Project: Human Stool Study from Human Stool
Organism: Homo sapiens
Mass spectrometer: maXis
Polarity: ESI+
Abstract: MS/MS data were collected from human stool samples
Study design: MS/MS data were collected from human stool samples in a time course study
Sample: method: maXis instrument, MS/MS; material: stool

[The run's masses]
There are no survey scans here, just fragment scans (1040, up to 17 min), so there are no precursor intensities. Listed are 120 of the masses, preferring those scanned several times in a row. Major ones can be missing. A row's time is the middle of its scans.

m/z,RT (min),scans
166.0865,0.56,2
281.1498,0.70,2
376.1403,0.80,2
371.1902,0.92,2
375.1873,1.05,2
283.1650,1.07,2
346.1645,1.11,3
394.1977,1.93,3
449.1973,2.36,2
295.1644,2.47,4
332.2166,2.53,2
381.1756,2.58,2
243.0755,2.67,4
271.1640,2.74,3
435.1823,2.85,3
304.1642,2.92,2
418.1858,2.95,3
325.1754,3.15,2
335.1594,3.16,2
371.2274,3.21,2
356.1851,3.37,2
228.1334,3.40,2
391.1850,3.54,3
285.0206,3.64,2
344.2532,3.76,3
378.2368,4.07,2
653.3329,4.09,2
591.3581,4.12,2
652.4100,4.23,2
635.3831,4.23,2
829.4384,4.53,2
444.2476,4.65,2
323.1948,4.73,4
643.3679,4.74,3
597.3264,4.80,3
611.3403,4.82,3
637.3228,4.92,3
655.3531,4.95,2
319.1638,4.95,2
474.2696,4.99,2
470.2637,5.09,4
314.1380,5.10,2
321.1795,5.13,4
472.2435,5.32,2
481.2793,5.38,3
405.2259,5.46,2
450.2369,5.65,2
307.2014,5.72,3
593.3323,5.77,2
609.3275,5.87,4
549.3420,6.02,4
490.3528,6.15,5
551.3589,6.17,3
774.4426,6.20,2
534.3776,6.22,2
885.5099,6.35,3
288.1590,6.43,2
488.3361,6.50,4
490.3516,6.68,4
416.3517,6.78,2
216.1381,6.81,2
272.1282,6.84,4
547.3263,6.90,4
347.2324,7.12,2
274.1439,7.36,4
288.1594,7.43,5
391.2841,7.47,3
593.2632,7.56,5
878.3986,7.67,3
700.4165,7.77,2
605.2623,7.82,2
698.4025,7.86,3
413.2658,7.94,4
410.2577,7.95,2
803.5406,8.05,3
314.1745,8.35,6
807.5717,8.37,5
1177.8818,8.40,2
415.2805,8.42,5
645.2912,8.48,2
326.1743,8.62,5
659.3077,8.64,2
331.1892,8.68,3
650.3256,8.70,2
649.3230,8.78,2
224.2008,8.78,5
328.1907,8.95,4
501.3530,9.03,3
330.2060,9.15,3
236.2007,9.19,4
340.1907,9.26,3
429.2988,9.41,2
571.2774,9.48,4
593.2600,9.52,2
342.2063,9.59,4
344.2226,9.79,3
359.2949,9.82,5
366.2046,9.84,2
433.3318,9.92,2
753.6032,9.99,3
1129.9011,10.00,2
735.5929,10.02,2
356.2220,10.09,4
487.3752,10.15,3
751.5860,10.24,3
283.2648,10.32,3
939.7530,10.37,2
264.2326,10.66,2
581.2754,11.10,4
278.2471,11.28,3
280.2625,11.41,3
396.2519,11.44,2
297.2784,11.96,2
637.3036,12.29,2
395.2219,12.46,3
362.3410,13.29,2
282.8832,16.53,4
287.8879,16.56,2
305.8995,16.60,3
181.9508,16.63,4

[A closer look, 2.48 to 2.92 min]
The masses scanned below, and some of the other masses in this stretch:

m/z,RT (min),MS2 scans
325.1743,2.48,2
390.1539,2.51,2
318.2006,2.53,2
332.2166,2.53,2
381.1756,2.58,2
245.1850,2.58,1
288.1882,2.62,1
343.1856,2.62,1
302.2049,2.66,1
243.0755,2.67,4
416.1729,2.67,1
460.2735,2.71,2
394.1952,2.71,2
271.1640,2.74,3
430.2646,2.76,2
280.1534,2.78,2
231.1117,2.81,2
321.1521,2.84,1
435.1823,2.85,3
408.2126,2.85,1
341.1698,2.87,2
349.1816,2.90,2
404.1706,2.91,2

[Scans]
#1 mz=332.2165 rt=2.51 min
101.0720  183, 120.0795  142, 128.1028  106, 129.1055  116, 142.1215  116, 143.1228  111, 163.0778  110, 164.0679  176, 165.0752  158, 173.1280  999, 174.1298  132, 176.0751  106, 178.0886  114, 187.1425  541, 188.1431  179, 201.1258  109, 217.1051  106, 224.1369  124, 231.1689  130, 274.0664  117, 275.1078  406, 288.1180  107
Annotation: Likely formula C15H29N3O5 ([M+H]+, ion C15H30N3O5+). A better scan would help confirm this. Estimated probability 0.88.
Peak assignments: 120.0795: C8H10N+; 142.1215: C8H16NO+ (C7H14N2O4 lost); 165.0752: C6H13O5+ (C9H17N3 lost); 173.1280: C8H17N2O2+ (C7H13NO3 lost); 187.1425: C9H19N2O2+ (C6H11NO3 lost); 231.1689: C11H23N2O3+ (C4H7NO2 lost)

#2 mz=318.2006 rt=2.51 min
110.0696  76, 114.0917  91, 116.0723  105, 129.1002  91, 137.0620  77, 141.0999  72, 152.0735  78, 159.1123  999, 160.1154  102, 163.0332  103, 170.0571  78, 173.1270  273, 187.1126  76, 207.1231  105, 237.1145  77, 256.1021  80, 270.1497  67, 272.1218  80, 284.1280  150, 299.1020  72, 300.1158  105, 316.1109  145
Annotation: Tentative composition C14H28N3O5+. A better scan would help confirm this. Estimated probability 0.79.
Peak assignments: 114.0917: C6H12NO+; 159.1123: C7H15N2O2+ (C7H13NO3 lost); 173.1270: C8H17N2O2+ (C6H11NO3 lost); 187.1126: C13H15O+; 207.1231: C9H19O5+ (C5H9N3 lost)

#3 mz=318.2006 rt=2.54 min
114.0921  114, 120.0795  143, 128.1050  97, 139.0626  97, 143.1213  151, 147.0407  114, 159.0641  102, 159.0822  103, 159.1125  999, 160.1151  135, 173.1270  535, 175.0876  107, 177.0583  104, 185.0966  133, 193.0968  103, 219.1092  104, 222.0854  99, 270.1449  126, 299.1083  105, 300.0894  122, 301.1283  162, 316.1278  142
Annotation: Tentative composition C14H28N3O5+. A better scan would help confirm this. Estimated probability 0.80.
Peak assignments: 114.0921: C6H12NO+; 120.0795: C8H10N+; 147.0407: C4H7N2O4+ (C10H21NO lost); 159.0641: C7H11O4+ (C7H17N3O lost); 159.1125: C7H15N2O2+ (C7H13NO3 lost); 173.1270: C8H17N2O2+ (C6H11NO3 lost); 185.0966: C13H13O+; 270.1449: C12H20N3O4+

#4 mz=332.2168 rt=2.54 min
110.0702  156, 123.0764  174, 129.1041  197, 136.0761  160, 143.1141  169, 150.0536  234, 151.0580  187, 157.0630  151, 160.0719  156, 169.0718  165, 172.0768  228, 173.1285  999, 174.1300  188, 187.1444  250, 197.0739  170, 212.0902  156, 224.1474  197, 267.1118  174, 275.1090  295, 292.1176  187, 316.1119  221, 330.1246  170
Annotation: The ion is C15H30N3O5+. A better scan would help confirm this.

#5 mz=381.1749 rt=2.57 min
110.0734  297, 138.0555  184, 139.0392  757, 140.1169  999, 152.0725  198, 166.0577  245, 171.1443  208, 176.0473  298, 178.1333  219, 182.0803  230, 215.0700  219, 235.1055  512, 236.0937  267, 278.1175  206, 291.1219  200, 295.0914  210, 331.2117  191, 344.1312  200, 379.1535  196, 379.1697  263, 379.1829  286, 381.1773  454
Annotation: Small ions: 139.0392 C7H7O3+, 138.0555 C7H8NO2+.

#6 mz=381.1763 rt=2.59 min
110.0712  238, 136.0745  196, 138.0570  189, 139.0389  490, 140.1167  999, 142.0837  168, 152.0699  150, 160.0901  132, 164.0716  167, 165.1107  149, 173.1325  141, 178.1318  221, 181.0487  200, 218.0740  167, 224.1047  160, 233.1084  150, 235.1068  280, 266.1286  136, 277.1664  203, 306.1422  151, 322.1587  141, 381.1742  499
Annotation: Neutral losses: C2H5NO2 to 306.1422. Small ions: 173.1325 C13H17+.

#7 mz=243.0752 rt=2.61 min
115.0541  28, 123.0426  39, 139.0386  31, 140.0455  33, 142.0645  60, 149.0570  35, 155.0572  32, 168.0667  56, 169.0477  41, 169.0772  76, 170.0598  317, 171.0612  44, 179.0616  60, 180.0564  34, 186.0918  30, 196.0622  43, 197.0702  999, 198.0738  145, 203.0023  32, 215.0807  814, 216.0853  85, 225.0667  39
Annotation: Likely formula C13H10N2O3 ([M+H]+, ion C13H11N2O3+). Estimated probability 0.98.
Peak assignments: 142.0645: C10H8N+ (C3H3NO3 lost); 170.0598: C11H8NO+ (C2H3NO2 lost); 197.0702: C12H9N2O+ (CH2O2 lost); 215.0807: C12H11N2O2+ (CO lost)
Candidates for C13H10N2O3 [M+H]+, with the chance of each: Cc1nc(C(=O)O)cc2c1[nH]c1ccc(O)cc12 (in silico) 0.08; 5-(6-hydroxy-1H-indol-3-yl)-1H-pyrrole-2-carboxylic acid, O=C(O)c1ccc(-c2c[nH]c3cc(O)ccc23)[nH]1 0.04; Cc1nc(C(=O)O)cc2c1[nH]c1cc(O)ccc12 (in silico) 0.03; 5-(4-hydroxy-1H-indol-3-yl)-1H-pyrrole-2-carboxylic acid, O=C(O)c1ccc(-c2c[nH]c3cccc(O)c23)[nH]1 0.03; something else 0.82

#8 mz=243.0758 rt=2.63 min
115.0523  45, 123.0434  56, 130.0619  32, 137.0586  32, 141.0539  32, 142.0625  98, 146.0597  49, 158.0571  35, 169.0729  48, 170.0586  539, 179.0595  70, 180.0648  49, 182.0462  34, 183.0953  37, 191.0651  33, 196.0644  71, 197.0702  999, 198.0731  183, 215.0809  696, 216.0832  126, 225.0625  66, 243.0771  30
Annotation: Likely formula C13H10N2O3 ([M+H]+, ion C13H11N2O3+). Estimated probability 0.97.
Peak assignments: 123.0434: C7H7O2+ (C6H4N2O lost); 146.0597: C9H8NO+ (C4H3NO2 lost); 170.0586: C11H8NO+ (C2H3NO2 lost); 179.0595: C12H7N2+ (CH2O2 + H2O lost); 197.0702: C12H9N2O+ (CH2O2 lost); 215.0809: C12H11N2O2+ (CO lost); 243.0771: C13H11N2O3+ precursor
Candidates for C13H10N2O3 [M+H]+, with the chance of each: Cc1nc(C(=O)O)cc2c1[nH]c1ccc(O)cc12 (in silico) 0.08; 5-(6-hydroxy-1H-indol-3-yl)-1H-pyrrole-2-carboxylic acid, O=C(O)c1ccc(-c2c[nH]c3cc(O)ccc23)[nH]1 0.04; Cc1nc(C(=O)O)cc2c1[nH]c1cc(O)ccc12 (in silico) 0.03; 5-(4-hydroxy-1H-indol-3-yl)-1H-pyrrole-2-carboxylic acid, O=C(O)c1ccc(-c2c[nH]c3cccc(O)c23)[nH]1 0.03; something else 0.82

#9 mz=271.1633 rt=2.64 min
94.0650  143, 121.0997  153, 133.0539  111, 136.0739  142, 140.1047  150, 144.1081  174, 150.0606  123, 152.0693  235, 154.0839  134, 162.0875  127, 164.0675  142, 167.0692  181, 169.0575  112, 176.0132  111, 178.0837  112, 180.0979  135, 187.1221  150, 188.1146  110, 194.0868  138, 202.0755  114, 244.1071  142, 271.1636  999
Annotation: Tentative composition C13H23N2O4+. A better scan would help confirm this. Some main peaks are unassigned, so the spectrum may be mixed.

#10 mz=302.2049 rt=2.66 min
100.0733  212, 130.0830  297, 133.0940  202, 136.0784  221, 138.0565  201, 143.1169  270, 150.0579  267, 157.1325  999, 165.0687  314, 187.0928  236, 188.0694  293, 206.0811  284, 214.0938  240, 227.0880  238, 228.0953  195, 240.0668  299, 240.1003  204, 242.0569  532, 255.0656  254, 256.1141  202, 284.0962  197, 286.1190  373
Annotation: Tentative composition C14H28N3O4+. A better scan would help confirm this. Some main peaks are unassigned, so the spectrum may be mixed.

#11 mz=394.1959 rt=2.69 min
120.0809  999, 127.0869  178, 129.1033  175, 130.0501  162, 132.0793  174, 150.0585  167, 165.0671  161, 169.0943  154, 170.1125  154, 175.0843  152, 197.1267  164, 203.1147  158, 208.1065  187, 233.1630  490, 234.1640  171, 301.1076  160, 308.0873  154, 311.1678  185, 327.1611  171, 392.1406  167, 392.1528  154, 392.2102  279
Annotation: Likely formula C19H27N3O6 ([M+H]+, ion C19H28N3O6+). A better scan would help confirm this. Estimated probability 0.72.
Peak assignments: 120.0809: C8H10N+; 127.0869: C6H11N2O+; 130.0501: C5H8NO3+; 132.0793: C9H10N+; 197.1267: C10H17N2O2+ (C9H11NO4 lost); 208.1065: C10H14N3O2+ (C9H14O4 lost); 233.1630: C14H21N2O+ (C5H7NO5 lost); 301.1076: C17H17O5+; 308.0873: C13H14N3O6+ (C6H14 lost)

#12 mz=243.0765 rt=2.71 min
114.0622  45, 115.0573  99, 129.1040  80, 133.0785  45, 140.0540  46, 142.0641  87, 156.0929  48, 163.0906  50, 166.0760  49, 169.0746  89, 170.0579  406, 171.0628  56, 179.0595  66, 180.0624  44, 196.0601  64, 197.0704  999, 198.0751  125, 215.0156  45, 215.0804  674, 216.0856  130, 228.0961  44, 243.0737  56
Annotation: Likely formula C13H10N2O3 ([M+H]+, ion C13H11N2O3+). A better scan would help confirm this. Estimated probability 0.79.
Peak assignments: 142.0641: C10H8N+ (C3H3NO3 lost); 169.0746: C11H9N2+ (C2H2O3 lost); 179.0595: C12H7N2+ (CH2O2 + H2O lost); 197.0704: C12H9N2O+ (CH2O2 lost); 215.0804: C12H11N2O2+ (CO lost); 243.0737: C13H11N2O3+ precursor

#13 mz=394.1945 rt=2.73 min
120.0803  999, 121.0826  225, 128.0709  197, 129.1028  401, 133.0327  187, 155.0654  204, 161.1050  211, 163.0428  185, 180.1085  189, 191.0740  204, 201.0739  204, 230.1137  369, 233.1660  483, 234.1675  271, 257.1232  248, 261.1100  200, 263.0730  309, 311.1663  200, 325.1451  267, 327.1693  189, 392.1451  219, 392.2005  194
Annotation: Tentative composition C19H28N3O6+. A better scan would help confirm this. Estimated probability 0.72.
Peak assignments: 120.0803: C8H10N+; 128.0709: C6H10NO2+; 129.1028: C6H13N2O+; 155.0654: C3H11N2O5+; 191.0740: C14H9N+•; 230.1137: C9H16N3O4+ (C10H12O2 lost); 233.1660: C14H21N2O+ (C5H7NO5 lost)

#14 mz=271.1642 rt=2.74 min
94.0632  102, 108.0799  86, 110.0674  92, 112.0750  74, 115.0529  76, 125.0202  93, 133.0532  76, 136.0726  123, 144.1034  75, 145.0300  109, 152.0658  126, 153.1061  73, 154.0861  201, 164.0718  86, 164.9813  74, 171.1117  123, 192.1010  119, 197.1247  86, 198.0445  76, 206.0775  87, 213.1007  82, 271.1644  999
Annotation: Tentative composition C13H23N2O4+. A better scan would help confirm this.

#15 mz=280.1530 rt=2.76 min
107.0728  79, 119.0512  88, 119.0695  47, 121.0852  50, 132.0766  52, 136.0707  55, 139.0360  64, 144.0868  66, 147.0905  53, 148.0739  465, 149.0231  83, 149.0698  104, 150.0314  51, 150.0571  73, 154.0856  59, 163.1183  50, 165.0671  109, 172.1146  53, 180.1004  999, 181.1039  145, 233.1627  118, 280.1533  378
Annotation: Tentative composition C15H22NO4+. Estimated probability 0.53.
Peak assignments: 119.0695: C5H11O3+ (C10H11NO lost); 121.0852: C5H13O3+ (C10H9NO lost); 149.0231: C8H5O3+ (C7H17NO lost); 154.0856: C8H12NO2+ (C7H10O2 lost); 180.1004: C10H14NO2+ (C5H8O2 lost); 280.1533: C15H22NO4+ precursor

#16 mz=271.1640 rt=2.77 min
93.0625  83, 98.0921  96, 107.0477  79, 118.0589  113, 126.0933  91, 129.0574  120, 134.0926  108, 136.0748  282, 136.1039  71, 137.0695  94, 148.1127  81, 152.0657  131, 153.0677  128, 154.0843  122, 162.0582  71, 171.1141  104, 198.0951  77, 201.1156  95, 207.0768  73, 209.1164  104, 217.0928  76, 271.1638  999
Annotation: Tentative composition C13H23N2O4+. A better scan would help confirm this.

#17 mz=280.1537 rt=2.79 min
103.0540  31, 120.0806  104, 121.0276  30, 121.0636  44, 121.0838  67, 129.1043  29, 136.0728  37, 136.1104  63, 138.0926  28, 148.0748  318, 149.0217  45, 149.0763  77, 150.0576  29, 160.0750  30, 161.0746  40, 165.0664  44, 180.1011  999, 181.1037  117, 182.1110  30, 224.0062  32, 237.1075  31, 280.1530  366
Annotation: Tentative composition C15H22NO4+. Estimated probability 0.84.
Peak assignments: 120.0806: C8H10N+ (C7H12O4 lost); 121.0636: C8H9O+ (C7H13NO3 lost); 148.0748: C9H10NO+ (C6H12O3 lost); 180.1011: C10H14NO2+ (C5H8O2 lost); 280.1530: C15H22NO4+ precursor

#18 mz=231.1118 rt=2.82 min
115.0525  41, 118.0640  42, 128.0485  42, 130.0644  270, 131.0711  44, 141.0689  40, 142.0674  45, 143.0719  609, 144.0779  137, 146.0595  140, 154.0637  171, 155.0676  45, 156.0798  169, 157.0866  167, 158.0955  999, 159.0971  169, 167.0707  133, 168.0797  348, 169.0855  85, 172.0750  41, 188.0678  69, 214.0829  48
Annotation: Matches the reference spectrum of Tetrahydroharman-3-carboxylic acid. Formula C13H14N2O2, ion [M+H]+, structure CC1NC(C(=O)O)Cc2c1[nH]c1ccccc21.
Peak assignments: 118.0640: C8H8N+ (C5H7NO2 lost); 128.0485: C9H6N+ (C4H9NO2 lost); 130.0644: C9H8N+ indolylmethyl (quinolinium); 141.0689: C11H9+ (C2H6N2O2 lost); 143.0719: C10H9N+•; 146.0595: C9H8NO+ (C4H7NO lost); 154.0637: C11H8N+ (C2H7NO2 lost); 156.0798: C11H10N+ (C2H5NO2 lost); 158.0955: C11H12N+ (C2H3NO2 lost); 168.0797: C12H10N+ (CH5NO2 lost)

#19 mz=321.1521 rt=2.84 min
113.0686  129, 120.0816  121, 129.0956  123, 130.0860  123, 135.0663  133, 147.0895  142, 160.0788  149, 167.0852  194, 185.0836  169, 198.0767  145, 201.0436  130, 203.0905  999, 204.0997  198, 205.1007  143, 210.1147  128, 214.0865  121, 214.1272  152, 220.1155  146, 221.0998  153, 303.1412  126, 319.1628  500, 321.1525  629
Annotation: Neutral losses: H2O to 303.1412. Small ions: 120.0816 C8H10N+.

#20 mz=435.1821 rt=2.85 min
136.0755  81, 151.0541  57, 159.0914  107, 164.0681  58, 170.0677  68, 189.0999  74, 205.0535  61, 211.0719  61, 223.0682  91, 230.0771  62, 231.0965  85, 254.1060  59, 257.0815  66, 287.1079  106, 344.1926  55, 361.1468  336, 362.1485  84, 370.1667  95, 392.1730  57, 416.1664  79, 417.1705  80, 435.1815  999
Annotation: Neutral losses: H2O to 417.1705.

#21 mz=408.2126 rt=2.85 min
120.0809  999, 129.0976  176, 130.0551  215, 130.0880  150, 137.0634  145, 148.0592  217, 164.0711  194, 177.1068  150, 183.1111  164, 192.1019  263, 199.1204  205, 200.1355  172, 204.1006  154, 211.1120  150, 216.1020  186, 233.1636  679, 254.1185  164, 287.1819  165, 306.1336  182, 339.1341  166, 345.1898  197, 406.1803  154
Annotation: Tentative composition C20H30N3O6+. Estimated probability 0.75.
Peak assignments: 120.0809: C8H10N+; 148.0592: C5H10NO4+; 164.0711: C9H10NO2+; 183.1111: C9H15N2O2+; 192.1019: C11H14NO2+; 204.1006: C12H14NO2+; 211.1120: C15H15O+ (C5H15N3O5 lost); 216.1020: C13H14NO2+ (C7H16N2O4 lost); 233.1636: C14H21N2O+ (C6H9NO5 lost); 306.1336: C16H20NO5+ (C4H10N2O lost); 345.1898: C15H27N3O6+•
Candidates for C20H29N3O6 [M+H]+, with the chance of each: Phe-Leu-Glu, CC(C)CC(NC(=O)C(N)Cc1ccccc1)C(=O)NC(CCC(=O)O)C(=O)O 0.22; Phe-Ile-Glu, CCC(C)C(NC(=O)C(N)Cc1ccccc1)C(=O)NC(CCC(=O)O)C(=O)O 0.08; Phe-Glu-Leu, CC(C)CC(NC(=O)C(CCC(=O)O)NC(=O)C(N)Cc1ccccc1)C(=O)O 0.04; something else 0.66

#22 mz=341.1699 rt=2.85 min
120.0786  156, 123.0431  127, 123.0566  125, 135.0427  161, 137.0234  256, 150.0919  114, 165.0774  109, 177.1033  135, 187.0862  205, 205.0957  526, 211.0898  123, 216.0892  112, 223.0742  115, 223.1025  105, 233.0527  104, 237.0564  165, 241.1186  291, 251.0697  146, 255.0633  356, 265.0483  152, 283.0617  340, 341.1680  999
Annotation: Tentative composition C16H25N2O6+. A better scan would help confirm this.

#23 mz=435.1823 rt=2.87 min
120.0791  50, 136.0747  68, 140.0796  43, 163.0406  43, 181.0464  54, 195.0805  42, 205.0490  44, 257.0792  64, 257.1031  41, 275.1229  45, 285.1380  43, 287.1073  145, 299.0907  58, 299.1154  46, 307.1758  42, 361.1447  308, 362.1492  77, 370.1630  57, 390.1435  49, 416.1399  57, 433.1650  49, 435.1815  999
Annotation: No confident match or formula.

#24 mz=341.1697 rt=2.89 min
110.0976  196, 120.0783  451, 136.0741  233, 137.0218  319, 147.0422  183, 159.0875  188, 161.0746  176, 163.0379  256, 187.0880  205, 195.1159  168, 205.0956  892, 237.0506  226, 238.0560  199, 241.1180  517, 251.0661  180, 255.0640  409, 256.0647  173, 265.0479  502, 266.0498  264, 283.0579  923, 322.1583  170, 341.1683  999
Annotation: Tentative composition C16H25N2O6+. A better scan would help confirm this.

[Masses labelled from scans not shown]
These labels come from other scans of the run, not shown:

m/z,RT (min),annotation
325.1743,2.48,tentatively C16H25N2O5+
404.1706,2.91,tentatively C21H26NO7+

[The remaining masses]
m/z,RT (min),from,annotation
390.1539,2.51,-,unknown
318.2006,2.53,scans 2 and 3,tentatively C14H28N3O5+
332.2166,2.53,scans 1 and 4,probably C15H29N3O5 [M+H]+
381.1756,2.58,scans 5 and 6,unknown
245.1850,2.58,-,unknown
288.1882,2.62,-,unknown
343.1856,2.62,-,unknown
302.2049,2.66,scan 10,tentatively C14H28N3O4+ (the spectrum may be mixed)
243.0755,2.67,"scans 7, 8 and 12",probably C13H10N2O3 [M+H]+
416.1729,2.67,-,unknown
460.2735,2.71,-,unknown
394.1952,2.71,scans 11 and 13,probably C19H27N3O6 [M+H]+
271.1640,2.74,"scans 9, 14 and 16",tentatively C13H23N2O4+ (the spectrum may be mixed)
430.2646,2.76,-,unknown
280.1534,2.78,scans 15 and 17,tentatively C15H22NO4+
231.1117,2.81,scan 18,"putatively Tetrahydroharman-3-carboxylic acid, C13H14N2O2 [M+H]+"
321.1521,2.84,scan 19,unknown
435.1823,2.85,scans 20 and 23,unknown
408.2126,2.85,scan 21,tentatively C20H30N3O6+
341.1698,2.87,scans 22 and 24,tentatively C16H25N2O6+
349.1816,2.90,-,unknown